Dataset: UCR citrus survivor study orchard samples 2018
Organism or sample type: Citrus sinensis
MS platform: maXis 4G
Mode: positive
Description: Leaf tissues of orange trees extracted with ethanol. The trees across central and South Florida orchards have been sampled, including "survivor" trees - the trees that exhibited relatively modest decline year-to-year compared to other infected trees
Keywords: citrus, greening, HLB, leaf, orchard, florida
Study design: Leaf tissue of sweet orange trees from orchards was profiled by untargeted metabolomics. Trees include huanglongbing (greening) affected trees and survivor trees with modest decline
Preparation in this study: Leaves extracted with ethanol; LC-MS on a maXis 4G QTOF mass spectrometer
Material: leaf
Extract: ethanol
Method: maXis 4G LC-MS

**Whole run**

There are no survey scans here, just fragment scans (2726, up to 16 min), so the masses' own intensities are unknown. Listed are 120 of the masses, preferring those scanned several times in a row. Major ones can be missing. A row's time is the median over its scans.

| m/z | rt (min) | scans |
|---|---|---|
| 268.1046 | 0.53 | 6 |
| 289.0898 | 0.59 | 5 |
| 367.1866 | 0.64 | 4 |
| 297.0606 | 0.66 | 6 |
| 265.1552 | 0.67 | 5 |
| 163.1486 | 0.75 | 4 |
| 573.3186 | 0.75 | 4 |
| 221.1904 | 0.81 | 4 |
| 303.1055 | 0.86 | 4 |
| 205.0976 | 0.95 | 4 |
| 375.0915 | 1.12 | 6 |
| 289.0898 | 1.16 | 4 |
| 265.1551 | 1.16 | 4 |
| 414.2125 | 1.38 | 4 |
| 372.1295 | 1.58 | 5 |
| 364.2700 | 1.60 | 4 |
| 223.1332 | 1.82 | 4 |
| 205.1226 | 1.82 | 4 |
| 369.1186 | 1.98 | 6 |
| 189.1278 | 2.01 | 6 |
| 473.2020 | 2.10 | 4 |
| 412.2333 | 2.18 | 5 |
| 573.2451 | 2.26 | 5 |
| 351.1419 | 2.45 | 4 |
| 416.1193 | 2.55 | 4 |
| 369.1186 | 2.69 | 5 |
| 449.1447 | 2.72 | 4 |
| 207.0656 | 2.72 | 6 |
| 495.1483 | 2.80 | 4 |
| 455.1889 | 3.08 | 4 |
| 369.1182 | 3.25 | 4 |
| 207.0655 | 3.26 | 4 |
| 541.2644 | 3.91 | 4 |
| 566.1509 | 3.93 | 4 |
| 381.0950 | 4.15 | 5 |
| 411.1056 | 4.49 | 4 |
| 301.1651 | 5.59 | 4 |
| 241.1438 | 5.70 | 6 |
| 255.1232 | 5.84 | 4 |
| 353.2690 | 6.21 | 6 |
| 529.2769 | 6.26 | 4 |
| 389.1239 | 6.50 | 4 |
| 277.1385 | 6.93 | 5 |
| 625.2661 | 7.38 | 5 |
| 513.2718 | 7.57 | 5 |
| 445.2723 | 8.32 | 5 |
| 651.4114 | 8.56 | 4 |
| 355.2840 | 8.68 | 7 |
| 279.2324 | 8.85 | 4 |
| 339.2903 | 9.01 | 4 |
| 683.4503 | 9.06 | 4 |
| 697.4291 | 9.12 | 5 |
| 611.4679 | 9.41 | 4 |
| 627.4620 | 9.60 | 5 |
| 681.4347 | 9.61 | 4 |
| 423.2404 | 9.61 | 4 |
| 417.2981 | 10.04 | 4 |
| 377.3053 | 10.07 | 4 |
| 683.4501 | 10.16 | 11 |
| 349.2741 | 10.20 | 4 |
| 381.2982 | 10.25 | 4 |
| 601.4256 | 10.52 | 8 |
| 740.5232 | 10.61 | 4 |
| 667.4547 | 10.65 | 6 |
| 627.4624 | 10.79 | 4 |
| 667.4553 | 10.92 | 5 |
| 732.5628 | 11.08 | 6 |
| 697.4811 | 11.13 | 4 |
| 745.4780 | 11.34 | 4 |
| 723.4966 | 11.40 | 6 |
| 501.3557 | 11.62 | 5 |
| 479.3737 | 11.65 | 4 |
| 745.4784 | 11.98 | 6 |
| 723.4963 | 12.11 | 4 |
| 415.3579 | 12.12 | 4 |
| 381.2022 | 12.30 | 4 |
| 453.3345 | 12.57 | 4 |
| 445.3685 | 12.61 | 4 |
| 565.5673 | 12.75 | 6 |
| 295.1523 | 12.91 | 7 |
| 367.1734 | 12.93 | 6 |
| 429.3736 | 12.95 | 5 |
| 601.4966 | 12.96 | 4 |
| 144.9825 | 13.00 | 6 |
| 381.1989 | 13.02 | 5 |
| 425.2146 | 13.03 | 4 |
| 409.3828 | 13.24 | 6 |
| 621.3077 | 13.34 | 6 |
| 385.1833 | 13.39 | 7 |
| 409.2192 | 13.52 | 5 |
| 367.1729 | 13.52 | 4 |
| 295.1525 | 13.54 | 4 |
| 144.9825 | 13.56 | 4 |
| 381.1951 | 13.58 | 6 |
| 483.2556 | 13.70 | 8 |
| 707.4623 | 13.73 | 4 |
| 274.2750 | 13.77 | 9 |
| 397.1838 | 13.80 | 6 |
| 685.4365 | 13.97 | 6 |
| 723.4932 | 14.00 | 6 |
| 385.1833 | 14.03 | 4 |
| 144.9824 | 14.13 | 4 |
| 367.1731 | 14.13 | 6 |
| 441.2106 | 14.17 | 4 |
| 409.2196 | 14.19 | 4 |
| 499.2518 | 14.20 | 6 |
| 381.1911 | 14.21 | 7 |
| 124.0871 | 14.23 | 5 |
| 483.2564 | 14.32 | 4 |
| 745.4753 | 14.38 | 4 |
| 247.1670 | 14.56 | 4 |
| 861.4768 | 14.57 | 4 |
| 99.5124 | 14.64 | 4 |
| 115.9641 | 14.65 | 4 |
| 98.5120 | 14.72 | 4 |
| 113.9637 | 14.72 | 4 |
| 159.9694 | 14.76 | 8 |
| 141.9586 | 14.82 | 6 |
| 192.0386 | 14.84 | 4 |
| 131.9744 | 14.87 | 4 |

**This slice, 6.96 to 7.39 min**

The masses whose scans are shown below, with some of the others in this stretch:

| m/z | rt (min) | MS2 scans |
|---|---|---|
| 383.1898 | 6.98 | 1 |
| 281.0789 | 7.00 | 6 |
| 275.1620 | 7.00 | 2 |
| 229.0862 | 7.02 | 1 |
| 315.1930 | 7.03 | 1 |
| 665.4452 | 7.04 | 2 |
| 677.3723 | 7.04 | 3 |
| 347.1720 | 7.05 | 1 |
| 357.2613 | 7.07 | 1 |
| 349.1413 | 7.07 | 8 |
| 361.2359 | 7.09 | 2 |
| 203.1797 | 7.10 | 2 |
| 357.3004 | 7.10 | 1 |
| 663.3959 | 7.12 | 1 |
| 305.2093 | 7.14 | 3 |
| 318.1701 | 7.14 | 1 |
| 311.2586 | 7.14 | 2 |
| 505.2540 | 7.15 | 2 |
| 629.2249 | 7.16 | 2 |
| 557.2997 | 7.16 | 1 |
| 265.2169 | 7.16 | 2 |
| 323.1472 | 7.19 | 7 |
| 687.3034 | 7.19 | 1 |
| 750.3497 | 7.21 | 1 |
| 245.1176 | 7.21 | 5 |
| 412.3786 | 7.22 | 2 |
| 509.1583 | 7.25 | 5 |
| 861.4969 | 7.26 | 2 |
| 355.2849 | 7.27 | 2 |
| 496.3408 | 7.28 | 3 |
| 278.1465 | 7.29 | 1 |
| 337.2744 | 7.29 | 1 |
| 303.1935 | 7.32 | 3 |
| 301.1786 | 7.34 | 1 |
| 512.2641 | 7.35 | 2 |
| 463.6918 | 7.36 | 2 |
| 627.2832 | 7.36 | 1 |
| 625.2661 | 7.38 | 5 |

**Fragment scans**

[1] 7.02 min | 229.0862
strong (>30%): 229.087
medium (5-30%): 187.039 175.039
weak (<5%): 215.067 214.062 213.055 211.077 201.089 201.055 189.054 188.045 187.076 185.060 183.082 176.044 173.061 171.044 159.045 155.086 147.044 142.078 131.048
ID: Composition C14H13O3+; not identified further. Likely class: Coumarins and derivatives.

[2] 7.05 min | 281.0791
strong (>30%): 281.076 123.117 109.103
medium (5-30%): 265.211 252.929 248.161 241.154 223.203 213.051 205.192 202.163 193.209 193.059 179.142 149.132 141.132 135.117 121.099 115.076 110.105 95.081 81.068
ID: Low-mass fragments fit 123.117 C9H15+, 115.076 C6H11O2+.

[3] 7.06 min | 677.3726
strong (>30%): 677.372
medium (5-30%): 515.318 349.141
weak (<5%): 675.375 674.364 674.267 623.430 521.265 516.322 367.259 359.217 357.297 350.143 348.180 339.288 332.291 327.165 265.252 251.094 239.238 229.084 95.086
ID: Best ion formula, uncertain: C31H58NaO14+. A better scan would help confirm this.

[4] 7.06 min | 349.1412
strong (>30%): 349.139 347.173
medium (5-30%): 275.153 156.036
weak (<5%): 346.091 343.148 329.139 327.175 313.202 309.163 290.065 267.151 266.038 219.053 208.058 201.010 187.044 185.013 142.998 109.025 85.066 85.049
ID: Low-mass fragments fit 142.998 C5H3O5+.

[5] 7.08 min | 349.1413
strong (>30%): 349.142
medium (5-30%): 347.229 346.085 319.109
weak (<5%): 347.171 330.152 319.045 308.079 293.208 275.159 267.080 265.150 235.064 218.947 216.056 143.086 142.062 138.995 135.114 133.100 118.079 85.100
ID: Best ion formula, uncertain: C20H22NaO4+. A better scan would help confirm this.

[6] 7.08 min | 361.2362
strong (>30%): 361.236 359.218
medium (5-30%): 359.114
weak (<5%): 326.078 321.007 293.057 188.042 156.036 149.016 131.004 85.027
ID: Best ion formula, uncertain: C20H34NaO4+. A better scan would help confirm this.

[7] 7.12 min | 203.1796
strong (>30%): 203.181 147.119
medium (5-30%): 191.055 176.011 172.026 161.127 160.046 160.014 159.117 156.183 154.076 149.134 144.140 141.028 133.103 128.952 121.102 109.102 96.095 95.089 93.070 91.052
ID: Low-mass fragments fit 159.117 C12H15+, 121.102 C9H13+, 109.102 C8H13+, 93.070 C7H9+.

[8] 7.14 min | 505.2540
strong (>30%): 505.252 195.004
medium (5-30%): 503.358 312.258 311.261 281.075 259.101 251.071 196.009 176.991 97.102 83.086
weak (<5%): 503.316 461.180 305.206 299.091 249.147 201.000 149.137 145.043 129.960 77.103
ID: Assigned product ions: 195.004 C3H9NaO6P+, 97.102 C7H13+, 83.086 C6H11+. Likely the lipid LPG 16:1 (C22H43O9P, [M+Na]+).

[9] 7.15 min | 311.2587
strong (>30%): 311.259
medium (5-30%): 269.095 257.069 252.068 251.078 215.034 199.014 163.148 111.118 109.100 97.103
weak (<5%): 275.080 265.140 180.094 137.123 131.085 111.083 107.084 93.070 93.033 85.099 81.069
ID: Assigned product ions: 163.148 C12H19+, 81.069 C6H9+. Best ion formula, uncertain: C19H35O3+. May be an in-source fragment.

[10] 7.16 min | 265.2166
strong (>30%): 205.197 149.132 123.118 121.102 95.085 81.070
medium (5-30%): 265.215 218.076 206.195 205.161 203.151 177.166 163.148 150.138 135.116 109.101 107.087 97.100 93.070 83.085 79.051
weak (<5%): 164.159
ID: Assigned product ions: 149.132 C11H17+, 123.118 C9H15+, 121.102 C9H13+. Composition C17H29O2+; not identified further.

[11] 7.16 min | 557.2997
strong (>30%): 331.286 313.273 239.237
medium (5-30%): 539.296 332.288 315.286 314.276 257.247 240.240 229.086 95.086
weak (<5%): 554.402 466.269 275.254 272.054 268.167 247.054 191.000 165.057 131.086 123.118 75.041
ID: Fragment formulas: 331.286 C19H39O4+, 313.273 C19H37O3+, 257.247 C16H33O2+, 239.237 C16H31O+. C25H49O11S+; most likely C25H48O11S as [M+H]+. No structure assigned.

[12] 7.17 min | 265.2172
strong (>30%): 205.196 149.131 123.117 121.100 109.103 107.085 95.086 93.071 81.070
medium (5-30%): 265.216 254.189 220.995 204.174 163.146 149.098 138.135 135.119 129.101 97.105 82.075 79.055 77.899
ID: Best ion formula, uncertain: C17H29O2+. A better scan would help confirm this.

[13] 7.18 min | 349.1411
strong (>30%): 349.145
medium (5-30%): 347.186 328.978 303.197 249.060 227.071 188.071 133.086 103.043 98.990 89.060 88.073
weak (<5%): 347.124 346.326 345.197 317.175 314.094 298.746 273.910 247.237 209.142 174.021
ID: Low-mass fragments fit 133.086 C6H13O3+, 89.060 C4H9O2+. Commonly read as 133.086 (polyethylene glycol unit), 89.060 (polyethylene glycol unit), though other structures fit.

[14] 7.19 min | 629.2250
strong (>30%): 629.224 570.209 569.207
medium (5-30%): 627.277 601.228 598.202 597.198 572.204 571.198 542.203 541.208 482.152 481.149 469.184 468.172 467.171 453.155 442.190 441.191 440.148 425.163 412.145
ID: Neutral losses: CH4O to 597.198, C6H10O5 to 467.171.

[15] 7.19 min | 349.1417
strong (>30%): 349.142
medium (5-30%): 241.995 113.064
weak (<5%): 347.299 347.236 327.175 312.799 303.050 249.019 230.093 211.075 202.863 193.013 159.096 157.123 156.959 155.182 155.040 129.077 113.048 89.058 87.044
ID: Best ion formula, uncertain: C20H22NaO4+. A better scan would help confirm this.

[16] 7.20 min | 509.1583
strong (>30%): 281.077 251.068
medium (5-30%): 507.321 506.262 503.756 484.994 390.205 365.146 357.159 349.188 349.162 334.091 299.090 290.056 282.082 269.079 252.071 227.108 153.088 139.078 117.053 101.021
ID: Best ion formula, uncertain: C29H26NaO7+. A better scan would help confirm this.

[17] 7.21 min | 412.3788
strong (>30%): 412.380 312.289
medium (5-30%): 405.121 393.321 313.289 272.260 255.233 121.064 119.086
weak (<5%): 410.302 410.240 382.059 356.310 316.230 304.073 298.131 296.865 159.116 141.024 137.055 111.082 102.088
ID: Best ion formula, uncertain: C25H50NO3+.

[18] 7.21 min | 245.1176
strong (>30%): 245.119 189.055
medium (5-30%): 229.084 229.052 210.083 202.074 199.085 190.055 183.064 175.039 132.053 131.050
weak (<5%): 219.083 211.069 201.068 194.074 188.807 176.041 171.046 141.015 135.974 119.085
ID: Assigned product ions: 189.055 C11H9O3+, 175.039 C10H7O3+, 131.050 C9H7O+. [M+H]+ of C15H16O3; best candidate, uncertain: Osthole, COc1ccc2ccc(=O)oc2c1CC=C(C)C.
Ranked candidates for C15H16O3 [M+H]+:
- Osthole, COc1ccc2ccc(=O)oc2c1CC=C(C)C (0.57)
- none of these (0.43)

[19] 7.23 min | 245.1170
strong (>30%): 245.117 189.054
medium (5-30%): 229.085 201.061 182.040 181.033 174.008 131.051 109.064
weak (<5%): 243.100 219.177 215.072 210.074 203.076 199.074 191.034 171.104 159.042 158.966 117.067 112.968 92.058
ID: Composition C15H17O3+; not identified further.

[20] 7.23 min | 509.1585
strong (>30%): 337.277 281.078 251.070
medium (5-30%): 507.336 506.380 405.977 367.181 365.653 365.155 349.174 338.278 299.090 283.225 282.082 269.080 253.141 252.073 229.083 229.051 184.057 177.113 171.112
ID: Best ion formula, uncertain: C29H26NaO7+. A better scan would help confirm this.

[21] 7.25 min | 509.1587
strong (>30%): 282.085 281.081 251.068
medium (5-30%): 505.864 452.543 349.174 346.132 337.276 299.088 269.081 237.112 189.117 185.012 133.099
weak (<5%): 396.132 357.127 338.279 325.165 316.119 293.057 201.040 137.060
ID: C29H26NaO7+; most likely C29H26O7 as [M+Na]+. No structure assigned. A better scan would help confirm this.

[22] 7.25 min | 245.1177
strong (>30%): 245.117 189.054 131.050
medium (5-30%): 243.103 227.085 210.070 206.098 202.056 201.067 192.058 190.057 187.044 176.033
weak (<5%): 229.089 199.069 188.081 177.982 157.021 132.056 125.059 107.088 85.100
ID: Fragments: 189.054 C11H9O3+, 131.050 C9H7O+, 125.059 C7H9O2+. Tentatively Osthole, COc1ccc2ccc(=O)oc2c1CC=C(C)C or a related isomer (C15H16O3, [M+H]+).
Ranked candidates for C15H16O3 [M+H]+:
- Osthole, COc1ccc2ccc(=O)oc2c1CC=C(C)C (0.34)
- Terrecoumarin C, CC(C)=CCc1c(O)ccc2c(=O)oc(C)cc12 (0.07)
- 7-methoxy-8-pent-2-enylchromen-2-one, CCC=CCc1c(OC)ccc2ccc(=O)oc12 (0.05)
- 7-methoxy-8-(3-methylbut-3-enyl)chromen-2-one, C=C(C)CCc1c(OC)ccc2ccc(=O)oc12 (0.04)
- none of these (0.50)

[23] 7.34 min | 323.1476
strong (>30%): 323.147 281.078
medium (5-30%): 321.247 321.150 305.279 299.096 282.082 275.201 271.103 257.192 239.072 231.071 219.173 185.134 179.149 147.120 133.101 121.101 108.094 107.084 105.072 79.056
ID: Low-mass fragments fit 133.101 C10H13+, 121.101 C9H13+.

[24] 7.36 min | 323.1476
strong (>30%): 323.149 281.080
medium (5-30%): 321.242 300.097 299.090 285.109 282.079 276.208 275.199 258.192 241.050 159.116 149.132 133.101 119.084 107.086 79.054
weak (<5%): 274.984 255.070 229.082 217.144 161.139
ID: Low-mass fragments fit 159.116 C12H15+, 133.101 C10H13+, 107.086 C8H11+, 79.054 C6H7+.

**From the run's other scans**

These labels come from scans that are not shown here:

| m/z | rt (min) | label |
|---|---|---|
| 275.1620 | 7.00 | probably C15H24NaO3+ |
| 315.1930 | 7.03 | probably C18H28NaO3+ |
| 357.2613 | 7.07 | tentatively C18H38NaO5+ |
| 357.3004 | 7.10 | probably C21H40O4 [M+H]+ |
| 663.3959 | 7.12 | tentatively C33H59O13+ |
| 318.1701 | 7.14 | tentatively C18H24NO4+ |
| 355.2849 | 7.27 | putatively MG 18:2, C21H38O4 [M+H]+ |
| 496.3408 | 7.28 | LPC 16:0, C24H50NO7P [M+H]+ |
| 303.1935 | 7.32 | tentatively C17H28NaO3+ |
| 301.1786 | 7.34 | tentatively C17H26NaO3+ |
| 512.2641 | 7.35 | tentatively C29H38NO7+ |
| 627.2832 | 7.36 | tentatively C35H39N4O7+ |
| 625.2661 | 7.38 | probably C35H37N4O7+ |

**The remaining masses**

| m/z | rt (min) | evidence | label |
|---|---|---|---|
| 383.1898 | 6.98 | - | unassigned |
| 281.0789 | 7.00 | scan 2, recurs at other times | unassigned (perhaps background, or a peak's tail) |
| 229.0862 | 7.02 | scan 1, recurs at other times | C14H13O3+ (perhaps background, or a peak's tail) |
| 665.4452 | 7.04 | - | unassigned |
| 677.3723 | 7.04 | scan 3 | tentatively C31H58NaO14+ |
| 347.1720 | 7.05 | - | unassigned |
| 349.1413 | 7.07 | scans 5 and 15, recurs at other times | tentatively C20H22NaO4+ (perhaps background, or a peak's tail) |
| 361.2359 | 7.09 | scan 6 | tentatively C20H34NaO4+ |
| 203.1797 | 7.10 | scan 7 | unassigned |
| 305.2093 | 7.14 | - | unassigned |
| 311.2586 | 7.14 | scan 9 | tentatively C19H35O3+ |
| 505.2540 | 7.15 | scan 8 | likely LPG 16:1, C22H43O9P [M+Na]+ |
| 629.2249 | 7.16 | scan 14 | unassigned |
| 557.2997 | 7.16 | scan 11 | probably C25H48O11S [M+H]+ |
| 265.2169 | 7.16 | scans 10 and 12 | C17H29O2+ |
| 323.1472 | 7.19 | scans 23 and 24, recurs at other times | unassigned (perhaps background, or a peak's tail) |
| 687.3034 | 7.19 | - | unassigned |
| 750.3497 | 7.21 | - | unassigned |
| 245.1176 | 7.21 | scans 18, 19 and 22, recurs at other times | tentatively Osthole, C15H16O3 [M+H]+ (perhaps background, or a peak's tail) |
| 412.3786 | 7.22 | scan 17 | tentatively C25H50NO3+ |
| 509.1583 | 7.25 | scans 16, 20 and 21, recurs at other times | probably C29H26O7 [M+Na]+ (perhaps background, or a peak's tail) |
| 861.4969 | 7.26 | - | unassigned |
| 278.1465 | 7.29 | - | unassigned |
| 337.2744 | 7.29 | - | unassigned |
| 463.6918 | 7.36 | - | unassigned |